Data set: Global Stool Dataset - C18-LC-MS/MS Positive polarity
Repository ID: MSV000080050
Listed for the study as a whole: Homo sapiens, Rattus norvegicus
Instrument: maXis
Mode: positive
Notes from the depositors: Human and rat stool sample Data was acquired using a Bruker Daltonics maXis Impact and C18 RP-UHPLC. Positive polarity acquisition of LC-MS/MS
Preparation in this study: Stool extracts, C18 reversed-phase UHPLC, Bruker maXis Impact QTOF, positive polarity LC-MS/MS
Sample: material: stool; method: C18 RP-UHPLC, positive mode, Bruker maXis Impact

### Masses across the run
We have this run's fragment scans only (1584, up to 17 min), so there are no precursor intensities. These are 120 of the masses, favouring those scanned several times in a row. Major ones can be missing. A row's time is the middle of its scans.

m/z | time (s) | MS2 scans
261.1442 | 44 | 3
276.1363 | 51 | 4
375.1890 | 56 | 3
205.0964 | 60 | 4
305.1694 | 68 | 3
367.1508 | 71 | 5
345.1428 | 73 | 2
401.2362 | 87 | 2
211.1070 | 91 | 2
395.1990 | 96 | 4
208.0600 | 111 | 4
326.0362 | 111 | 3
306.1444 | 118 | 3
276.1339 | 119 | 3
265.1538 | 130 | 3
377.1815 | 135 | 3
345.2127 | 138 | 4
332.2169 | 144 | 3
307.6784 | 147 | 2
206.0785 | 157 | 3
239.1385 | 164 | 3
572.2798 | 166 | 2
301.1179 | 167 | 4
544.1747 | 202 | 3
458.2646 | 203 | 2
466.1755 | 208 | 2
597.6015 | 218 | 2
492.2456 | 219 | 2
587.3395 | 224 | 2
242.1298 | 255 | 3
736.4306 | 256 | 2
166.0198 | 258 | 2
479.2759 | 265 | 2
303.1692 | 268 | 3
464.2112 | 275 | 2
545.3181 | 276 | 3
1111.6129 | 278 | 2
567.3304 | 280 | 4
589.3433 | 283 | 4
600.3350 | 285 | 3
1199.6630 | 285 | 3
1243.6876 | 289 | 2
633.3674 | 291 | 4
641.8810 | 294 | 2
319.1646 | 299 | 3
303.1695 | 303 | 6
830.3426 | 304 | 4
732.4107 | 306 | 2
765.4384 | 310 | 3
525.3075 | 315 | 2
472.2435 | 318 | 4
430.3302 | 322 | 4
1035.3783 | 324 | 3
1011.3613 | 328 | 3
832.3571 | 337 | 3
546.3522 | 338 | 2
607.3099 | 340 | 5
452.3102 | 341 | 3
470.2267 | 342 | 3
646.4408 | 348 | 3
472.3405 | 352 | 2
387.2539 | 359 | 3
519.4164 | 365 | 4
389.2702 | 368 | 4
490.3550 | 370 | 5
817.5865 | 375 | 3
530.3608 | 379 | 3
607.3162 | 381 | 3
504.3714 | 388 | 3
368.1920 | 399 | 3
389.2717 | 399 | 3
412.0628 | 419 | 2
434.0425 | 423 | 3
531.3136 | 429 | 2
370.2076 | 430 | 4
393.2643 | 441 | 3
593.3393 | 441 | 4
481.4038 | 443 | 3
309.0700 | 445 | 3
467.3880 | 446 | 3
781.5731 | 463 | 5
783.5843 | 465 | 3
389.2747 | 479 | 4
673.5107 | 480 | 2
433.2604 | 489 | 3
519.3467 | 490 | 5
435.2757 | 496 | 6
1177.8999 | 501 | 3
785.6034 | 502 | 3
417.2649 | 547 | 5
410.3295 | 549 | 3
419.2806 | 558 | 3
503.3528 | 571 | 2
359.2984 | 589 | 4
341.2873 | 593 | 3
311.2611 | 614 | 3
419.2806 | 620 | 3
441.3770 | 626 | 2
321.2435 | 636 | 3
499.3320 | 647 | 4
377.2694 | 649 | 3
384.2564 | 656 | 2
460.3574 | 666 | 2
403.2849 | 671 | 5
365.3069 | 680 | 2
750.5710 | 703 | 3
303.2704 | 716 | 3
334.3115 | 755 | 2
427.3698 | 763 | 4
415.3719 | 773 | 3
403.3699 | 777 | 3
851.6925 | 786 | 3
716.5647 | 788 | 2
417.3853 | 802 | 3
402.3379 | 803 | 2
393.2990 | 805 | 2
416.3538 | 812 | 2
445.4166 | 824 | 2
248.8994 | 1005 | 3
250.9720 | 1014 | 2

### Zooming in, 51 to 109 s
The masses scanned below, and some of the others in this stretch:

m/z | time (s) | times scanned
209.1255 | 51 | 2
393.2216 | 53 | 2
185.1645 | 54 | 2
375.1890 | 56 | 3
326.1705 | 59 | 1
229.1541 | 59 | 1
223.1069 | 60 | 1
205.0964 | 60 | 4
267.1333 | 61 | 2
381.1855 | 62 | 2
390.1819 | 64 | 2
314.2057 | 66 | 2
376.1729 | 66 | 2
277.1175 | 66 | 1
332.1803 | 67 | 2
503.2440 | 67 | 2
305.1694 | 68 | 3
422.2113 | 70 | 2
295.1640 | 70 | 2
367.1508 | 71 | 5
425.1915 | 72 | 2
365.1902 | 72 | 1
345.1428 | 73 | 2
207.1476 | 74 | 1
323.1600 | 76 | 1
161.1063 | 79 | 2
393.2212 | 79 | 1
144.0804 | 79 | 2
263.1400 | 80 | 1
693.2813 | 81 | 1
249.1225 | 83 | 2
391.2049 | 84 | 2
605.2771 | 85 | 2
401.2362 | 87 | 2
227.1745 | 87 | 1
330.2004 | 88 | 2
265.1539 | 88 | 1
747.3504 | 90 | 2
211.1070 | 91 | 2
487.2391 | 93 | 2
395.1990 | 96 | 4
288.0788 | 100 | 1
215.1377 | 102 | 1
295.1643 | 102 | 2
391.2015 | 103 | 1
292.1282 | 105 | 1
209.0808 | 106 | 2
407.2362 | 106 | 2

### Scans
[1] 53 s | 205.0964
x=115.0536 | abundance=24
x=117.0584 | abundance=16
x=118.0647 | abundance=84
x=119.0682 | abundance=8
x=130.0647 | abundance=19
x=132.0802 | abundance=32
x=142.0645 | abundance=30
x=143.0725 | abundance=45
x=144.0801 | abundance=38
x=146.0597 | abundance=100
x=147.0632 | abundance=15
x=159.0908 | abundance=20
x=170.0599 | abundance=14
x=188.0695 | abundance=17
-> [M+H]+ of C11H12N2O2, probably Tryptophan, NC(Cc1c[nH]c2ccccc12)C(=O)O.
Candidates for C11H12N2O2 [M+H]+, with the chance of each:
72% Tryptophan, NC(Cc1c[nH]c2ccccc12)C(=O)O
28% other
Peak assignments:
115.0536: C9H7+ (C2H6N2O2 lost)
118.0647: C8H8N+ from *c1c[nH]c2ccccc12
130.0647: C9H8N+ indolylmethyl (quinolinium)
132.0802: C9H10N+ from *Cc1c[nH]c2ccccc12
142.0645: C10H8N+ (CH5NO2 lost)
144.0801: C10H10N+ (CH3NO2 lost)
146.0597: C9H8NO+ (C2H5NO lost)
159.0908: C10H11N2+ tryptophan immonium
170.0599: C11H8NO+ (H2O + NH3 lost)

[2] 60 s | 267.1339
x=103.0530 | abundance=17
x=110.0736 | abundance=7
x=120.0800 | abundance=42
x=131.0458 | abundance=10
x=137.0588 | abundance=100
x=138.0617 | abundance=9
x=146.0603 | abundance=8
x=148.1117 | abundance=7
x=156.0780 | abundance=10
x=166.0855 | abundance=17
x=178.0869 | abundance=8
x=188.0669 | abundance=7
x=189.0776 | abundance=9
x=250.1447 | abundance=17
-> Best ion formula, uncertain: C13H19N2O4+. Likely class: Carboxylic acids and derivatives. This scan alone may not settle the call.
Peak assignments:
120.0800: C8H10N+ (C5H9NO4 lost)
131.0458: C4H7N2O3+ (C9H12O lost)
137.0588: C8H9O2+ (C5H10N2O2 lost)
146.0603: C9H8NO+ (C4H11NO3 lost)
148.1117: C10H14N+ (C3H5NO4 lost)
166.0855: C9H12NO2+ (C4H7NO2 lost)
178.0869: C10H12NO2+ (C3H7NO2 lost)

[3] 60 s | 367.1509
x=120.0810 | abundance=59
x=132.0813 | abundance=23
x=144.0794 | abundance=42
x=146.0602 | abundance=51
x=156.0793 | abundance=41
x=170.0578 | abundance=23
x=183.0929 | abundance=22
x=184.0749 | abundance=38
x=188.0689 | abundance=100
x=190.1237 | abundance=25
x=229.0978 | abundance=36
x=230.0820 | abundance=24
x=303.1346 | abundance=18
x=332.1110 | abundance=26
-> Formula candidates: C15H24N2NaO7+, score 0.09. Losses from the precursor: H2O + NH3 to 332.1110, CH2O2 + H2O to 303.1346. By mass alone: 132.0813 C9H10N+.

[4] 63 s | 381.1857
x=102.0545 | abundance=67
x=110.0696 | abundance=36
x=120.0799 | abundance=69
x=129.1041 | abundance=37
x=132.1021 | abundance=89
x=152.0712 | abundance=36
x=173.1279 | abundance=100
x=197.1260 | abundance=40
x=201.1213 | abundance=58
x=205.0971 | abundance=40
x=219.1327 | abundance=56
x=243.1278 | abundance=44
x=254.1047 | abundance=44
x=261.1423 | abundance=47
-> Losses from the precursor: C6H10O5 to 219.1327, C6H12O6 to 201.1213. By mass alone: 129.1041 C6H13N2O+, 102.0545 C4H8NO2+.

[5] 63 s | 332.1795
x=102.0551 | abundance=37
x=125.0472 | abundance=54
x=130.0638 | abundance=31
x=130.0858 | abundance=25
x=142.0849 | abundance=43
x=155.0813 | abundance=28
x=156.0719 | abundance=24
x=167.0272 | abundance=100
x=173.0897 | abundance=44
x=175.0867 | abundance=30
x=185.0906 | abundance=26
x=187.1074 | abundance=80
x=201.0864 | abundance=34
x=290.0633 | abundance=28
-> By mass alone: 102.0551 C4H8NO2+.

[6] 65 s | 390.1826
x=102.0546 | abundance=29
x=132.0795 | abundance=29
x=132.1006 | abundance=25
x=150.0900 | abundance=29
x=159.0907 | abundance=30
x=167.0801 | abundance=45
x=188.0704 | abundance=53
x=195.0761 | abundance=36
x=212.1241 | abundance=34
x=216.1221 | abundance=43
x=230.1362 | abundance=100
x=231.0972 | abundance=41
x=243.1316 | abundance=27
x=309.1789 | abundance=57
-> By mass alone: 102.0546 C4H8NO2+.

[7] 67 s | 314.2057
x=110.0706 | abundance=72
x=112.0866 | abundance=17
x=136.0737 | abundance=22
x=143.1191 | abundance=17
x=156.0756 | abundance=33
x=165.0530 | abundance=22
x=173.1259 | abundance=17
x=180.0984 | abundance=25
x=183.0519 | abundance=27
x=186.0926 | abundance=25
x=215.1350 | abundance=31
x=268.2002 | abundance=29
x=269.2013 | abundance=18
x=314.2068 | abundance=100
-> Losses from the precursor: CH2O2 to 268.2002.

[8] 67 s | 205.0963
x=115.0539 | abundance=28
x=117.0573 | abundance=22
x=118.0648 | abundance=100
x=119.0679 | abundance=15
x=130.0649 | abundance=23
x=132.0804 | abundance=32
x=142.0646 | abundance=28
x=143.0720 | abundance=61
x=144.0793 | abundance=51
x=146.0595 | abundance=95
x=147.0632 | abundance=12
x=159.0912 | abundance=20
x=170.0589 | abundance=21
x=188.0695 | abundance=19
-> [M+H]+ of C11H12N2O2, probably Tryptophan, NC(Cc1c[nH]c2ccccc12)C(=O)O.
Candidates for C11H12N2O2 [M+H]+, with the chance of each:
72% Tryptophan, NC(Cc1c[nH]c2ccccc12)C(=O)O
28% other
Peak assignments:
115.0539: C9H7+ (C2H6N2O2 lost)
118.0648: C8H8N+ from *c1c[nH]c2ccccc12
130.0649: C9H8N+ indolylmethyl (quinolinium)
132.0804: C9H10N+ from *Cc1c[nH]c2ccccc12
142.0646: C10H8N+ (CH5NO2 lost)
146.0595: C9H8NO+ (C2H5NO lost)
159.0912: C10H11N2+ tryptophan immonium

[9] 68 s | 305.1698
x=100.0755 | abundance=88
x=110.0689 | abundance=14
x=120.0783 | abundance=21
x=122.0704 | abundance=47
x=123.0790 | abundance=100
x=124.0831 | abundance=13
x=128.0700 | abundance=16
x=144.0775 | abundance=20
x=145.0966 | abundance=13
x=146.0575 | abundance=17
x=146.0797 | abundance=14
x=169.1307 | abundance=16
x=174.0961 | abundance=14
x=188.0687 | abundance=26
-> By mass alone: 145.0966 C6H13N2O2+.

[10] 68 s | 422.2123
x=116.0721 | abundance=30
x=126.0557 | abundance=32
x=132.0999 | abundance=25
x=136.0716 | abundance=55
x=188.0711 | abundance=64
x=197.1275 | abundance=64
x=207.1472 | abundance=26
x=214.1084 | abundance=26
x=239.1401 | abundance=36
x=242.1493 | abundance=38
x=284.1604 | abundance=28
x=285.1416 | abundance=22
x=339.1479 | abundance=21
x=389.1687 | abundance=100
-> Losses from the precursor: C6H12O6 to 242.1493. By mass alone: 116.0721 C5H10NO2+.

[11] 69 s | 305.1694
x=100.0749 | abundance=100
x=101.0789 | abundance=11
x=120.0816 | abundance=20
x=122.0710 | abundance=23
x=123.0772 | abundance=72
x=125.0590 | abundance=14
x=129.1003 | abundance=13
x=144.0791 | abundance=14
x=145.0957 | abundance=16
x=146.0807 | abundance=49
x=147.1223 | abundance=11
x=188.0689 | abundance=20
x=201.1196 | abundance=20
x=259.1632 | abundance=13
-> Losses from the precursor: CH2O2 to 259.1632. By mass alone: 146.0807 C6H12NO3+, 120.0816 C8H10N+.

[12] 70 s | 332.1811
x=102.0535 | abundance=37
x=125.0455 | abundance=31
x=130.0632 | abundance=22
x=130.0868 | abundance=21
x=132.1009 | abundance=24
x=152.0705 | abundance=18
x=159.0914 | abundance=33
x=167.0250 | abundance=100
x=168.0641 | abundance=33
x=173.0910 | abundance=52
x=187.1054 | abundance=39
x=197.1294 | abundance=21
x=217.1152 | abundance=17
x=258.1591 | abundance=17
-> Best ion formula, uncertain: C14H26N3O6+. This scan alone may not settle the call.
Peak assignments:
125.0455: C3H9O5+
130.0868: C6H12NO2+
152.0705: C8H10NO2+ (C6H16N2O4 lost)
159.0914: C10H11N2+
197.1294: C10H17N2O2+ (C4H9NO4 lost)

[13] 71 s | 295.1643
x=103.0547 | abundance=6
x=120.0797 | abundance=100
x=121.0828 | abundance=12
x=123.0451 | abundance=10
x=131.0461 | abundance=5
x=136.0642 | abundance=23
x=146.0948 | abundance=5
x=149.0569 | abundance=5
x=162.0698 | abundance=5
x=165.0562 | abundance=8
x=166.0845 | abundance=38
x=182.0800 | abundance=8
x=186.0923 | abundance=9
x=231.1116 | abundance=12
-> Best ion formula, uncertain: C15H23N2O4+. This scan alone may not settle the call.
Peak assignments:
103.0547: C8H7+ (C7H16N2O4 lost)
123.0451: C7H7O2+ (C8H16N2O2 lost)
131.0461: C4H7N2O3+ (C11H16O lost)
149.0569: C4H9N2O4+ (C11H14 lost)
165.0562: C9H9O3+ (C6H14N2O lost)
186.0923: C12H12NO+

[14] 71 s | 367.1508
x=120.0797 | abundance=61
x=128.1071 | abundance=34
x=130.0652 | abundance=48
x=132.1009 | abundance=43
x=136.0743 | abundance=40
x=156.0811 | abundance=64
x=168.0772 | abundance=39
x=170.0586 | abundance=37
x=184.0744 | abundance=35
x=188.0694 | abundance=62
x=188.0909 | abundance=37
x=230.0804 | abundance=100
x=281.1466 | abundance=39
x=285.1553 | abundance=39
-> Losses from the precursor: C3H2O3 to 281.1466.

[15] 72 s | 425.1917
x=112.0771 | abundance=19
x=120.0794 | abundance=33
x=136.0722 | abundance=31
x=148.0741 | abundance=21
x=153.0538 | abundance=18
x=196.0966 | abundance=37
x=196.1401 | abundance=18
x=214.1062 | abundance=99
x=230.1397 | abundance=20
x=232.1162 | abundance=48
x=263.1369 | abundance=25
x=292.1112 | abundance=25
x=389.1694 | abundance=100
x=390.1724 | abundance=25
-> Losses from the precursor: 2 H2O to 389.1694, C6H10O5 to 263.1369. By mass alone: 112.0771 C6H10NO+.

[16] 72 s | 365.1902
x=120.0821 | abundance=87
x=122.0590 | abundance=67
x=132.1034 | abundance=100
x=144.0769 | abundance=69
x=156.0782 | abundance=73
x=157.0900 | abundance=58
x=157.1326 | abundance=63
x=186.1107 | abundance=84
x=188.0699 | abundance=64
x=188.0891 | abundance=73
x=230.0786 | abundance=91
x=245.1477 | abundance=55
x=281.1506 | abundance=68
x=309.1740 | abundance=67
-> By mass alone: 132.1034 C6H14NO2+, 120.0821 C8H10N+.

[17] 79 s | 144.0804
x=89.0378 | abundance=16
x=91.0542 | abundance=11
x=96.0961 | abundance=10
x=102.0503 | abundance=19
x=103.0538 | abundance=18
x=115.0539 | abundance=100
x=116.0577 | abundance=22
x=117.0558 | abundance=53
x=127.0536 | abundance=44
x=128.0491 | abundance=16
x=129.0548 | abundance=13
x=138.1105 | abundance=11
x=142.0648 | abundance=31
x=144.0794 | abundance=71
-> Losses from the precursor: NH3 to 127.0536.

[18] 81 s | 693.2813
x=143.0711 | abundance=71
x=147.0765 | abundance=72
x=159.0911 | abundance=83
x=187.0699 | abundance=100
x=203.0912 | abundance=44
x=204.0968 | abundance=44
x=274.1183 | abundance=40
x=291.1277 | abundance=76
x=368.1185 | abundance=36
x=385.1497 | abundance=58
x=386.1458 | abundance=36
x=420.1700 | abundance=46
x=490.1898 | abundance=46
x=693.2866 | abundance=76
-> Unknown.

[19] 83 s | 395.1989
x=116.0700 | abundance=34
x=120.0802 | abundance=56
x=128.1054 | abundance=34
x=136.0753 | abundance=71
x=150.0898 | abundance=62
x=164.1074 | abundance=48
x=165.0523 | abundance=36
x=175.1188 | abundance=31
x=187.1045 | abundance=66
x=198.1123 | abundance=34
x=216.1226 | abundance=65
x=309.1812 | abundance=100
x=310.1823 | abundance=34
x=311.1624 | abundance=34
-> Best ion formula, uncertain: C18H27N4O6+. This scan alone may not settle the call.
Peak assignments:
120.0802: C8H10N+
136.0753: C8H10NO+
164.1074: C10H14NO+
165.0523: C4H9N2O5+
175.1188: C6H15N4O2+
198.1123: C10H16NO3+ (C8H11N3O3 lost)
309.1812: C16H25N2O4+ (C2H2N2O2 lost)
311.1624: C15H23N2O5+ (C3H4N2O lost)

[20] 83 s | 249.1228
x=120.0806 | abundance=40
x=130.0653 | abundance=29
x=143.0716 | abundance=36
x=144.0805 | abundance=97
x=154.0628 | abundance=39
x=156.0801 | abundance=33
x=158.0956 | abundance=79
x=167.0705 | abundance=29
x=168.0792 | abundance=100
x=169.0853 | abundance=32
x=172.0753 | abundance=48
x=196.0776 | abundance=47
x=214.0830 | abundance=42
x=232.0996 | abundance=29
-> Likely formula C13H16N2O3 ([M+H]+, ion C13H17N2O3+).
Candidates for C13H16N2O3 [M+H]+, with the chance of each:
26% 2-amino-3-[2-(2-hydroxyethyl)-1H-indol-3-yl]propanoic acid, NC(Cc1c(CCO)[nH]c2ccccc12)C(=O)O
6% NC(CC12COCC1Nc1ccccc12)C(=O)O
4% NC(CC12CCOC1Nc1ccccc12)C(=O)O
4% NC(CC12OCCC1Nc1ccccc12)C(=O)O
60% other
Peak assignments:
120.0806: C8H10N+ (C5H7NO3 lost)
130.0653: C9H8N+ (C4H9NO3 lost)
143.0716: C7H11O3+ (C6H6N2 lost)
144.0805: C10H10N+ (C3H7NO3 lost)
156.0801: C11H10N+ (C2H7NO3 lost)
158.0956: C11H12N+ (C2H5NO3 lost)
167.0705: C9H11O3+ (C4H6N2 lost)
172.0753: C11H10NO+ (C2H7NO2 lost)
196.0776: C13H10NO+ (2 H2O + NH3 lost)
232.0996: C13H14NO3+ (NH3 lost)

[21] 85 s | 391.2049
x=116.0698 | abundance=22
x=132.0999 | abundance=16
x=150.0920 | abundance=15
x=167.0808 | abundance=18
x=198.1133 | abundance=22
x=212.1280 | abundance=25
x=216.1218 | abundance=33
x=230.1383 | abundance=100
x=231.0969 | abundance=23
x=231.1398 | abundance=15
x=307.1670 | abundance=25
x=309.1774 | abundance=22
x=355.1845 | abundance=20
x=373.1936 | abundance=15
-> Formula candidates: C16H31N4O5S+, score 0.10. Losses from the precursor: H2O to 373.1936, 2 H2O to 355.1845. By mass alone: 116.0698 C5H10NO2+.

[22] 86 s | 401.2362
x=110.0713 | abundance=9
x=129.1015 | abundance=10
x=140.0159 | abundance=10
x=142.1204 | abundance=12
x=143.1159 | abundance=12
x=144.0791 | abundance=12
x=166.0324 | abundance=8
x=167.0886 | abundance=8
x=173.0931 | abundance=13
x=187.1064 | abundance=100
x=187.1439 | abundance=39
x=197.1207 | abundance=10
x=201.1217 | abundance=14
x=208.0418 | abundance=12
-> Unassigned.

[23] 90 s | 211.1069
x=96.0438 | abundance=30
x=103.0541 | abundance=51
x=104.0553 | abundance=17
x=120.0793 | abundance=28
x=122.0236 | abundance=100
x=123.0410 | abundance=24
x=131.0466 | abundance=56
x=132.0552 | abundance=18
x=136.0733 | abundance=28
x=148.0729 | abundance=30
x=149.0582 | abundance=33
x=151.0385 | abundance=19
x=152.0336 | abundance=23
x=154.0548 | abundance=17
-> Losses from the precursor: C3H9N to 152.0336, C2H5NO2 to 136.0733.

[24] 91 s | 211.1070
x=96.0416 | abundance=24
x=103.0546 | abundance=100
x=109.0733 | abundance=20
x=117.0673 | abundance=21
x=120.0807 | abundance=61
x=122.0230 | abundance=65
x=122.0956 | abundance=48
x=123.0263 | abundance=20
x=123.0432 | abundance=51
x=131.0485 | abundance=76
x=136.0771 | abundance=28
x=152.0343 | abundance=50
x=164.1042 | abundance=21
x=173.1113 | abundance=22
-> Best ion formula, uncertain: C10H15N2O3+. The call may need more than this one scan.
Peak assignments:
103.0546: C8H7+ (C2H8N2O3 lost)
117.0673: C4H9N2O2+ (C6H6O lost)
120.0807: C8H10N+ (C2H5NO3 lost)
122.0230: C6H4NO2+ (C4H11NO lost)
122.0956: C8H12N+ (C2H3NO3 lost)
123.0432: C7H7O2+ (C3H8N2O lost)
131.0485: C9H7O+
136.0771: C8H10NO+ (C2H5NO2 lost)
152.0343: C7H6NO3+ (C3H9N lost)

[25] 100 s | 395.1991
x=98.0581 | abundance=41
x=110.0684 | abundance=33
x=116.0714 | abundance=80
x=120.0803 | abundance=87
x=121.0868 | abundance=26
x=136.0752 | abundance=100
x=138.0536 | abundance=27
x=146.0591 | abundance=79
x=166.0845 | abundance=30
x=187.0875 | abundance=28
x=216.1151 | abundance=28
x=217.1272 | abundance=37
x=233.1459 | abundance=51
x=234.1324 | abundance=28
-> Losses from the precursor: C6H10O5 to 233.1459. By mass alone: 121.0868 C5H13O3+, 116.0714 C5H10NO2+.

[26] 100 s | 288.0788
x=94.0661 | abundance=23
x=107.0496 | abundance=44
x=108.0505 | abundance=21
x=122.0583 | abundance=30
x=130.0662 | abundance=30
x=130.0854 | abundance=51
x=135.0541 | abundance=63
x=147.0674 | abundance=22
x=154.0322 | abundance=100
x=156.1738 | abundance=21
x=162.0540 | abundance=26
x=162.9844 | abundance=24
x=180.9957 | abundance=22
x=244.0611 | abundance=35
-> By mass alone: 130.0662 C9H8N+, 94.0661 C6H8N+.

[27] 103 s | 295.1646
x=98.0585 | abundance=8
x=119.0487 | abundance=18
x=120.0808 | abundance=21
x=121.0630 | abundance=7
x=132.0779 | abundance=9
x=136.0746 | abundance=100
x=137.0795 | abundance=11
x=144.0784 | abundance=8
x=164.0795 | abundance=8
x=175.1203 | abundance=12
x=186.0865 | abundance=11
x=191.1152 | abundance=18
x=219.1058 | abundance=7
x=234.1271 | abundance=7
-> Likely formula C15H22N2O4 ([M+H]+, ion C15H23N2O4+). Likely class: Carboxylic acids and derivatives. This scan alone may not settle the call.
Peak assignments:
119.0487: C8H7O+ (C7H16N2O3 lost)
120.0808: C8H10N+ (C7H13NO4 lost)

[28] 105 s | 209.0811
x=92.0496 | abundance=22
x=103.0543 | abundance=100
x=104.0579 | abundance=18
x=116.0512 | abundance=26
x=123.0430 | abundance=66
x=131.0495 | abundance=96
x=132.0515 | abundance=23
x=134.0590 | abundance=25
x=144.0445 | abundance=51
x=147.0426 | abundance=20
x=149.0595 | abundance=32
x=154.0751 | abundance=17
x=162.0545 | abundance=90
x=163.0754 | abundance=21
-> Best ion formula, uncertain: C11H13O4+. Much of the strong signal is not assigned to this ion.

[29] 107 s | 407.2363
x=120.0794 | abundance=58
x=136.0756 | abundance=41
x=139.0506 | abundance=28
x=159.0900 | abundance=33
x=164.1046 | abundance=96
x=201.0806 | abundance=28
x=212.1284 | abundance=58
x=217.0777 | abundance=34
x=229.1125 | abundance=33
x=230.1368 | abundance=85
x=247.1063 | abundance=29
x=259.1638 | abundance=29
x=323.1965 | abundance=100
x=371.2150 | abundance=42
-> Losses from the precursor: 2 H2O to 371.2150.

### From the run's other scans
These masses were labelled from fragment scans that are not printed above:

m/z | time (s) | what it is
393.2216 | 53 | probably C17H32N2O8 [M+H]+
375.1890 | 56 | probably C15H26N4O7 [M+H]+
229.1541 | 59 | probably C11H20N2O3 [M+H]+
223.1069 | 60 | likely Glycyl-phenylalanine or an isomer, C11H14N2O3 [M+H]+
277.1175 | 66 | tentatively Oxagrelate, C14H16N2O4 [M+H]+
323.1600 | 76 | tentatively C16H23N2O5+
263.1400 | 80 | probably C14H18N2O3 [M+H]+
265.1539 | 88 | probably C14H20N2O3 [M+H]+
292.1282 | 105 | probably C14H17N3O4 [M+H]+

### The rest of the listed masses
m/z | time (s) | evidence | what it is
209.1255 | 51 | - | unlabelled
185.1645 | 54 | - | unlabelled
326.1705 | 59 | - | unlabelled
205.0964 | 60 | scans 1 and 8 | likely Tryptophan, C11H12N2O2 [M+H]+
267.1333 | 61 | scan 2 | tentatively C13H19N2O4+
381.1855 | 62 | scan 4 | unlabelled
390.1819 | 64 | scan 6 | unlabelled
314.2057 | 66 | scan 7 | unlabelled
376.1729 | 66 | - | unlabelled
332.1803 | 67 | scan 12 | tentatively C14H26N3O6+
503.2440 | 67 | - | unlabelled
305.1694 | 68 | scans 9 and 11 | unlabelled
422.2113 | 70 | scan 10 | unlabelled
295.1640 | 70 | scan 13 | tentatively C15H23N2O4+
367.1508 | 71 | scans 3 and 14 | unlabelled
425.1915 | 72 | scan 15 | unlabelled
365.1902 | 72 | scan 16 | unlabelled
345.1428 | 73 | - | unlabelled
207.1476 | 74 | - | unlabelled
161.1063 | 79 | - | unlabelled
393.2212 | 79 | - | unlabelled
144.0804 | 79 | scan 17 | unlabelled
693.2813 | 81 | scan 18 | unlabelled
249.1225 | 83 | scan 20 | probably C13H16N2O3 [M+H]+
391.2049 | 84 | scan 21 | unlabelled
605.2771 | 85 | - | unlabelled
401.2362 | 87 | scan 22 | unlabelled
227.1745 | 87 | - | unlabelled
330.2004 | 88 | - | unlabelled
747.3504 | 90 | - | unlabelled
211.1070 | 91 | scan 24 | tentatively C10H15N2O3+
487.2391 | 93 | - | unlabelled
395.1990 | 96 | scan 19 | tentatively C18H27N4O6+
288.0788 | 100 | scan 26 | unlabelled
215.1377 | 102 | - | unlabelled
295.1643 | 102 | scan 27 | probably C15H22N2O4 [M+H]+
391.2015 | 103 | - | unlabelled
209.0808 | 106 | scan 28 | tentatively C11H13O4+ (the spectrum may be mixed)
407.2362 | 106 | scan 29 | unlabelled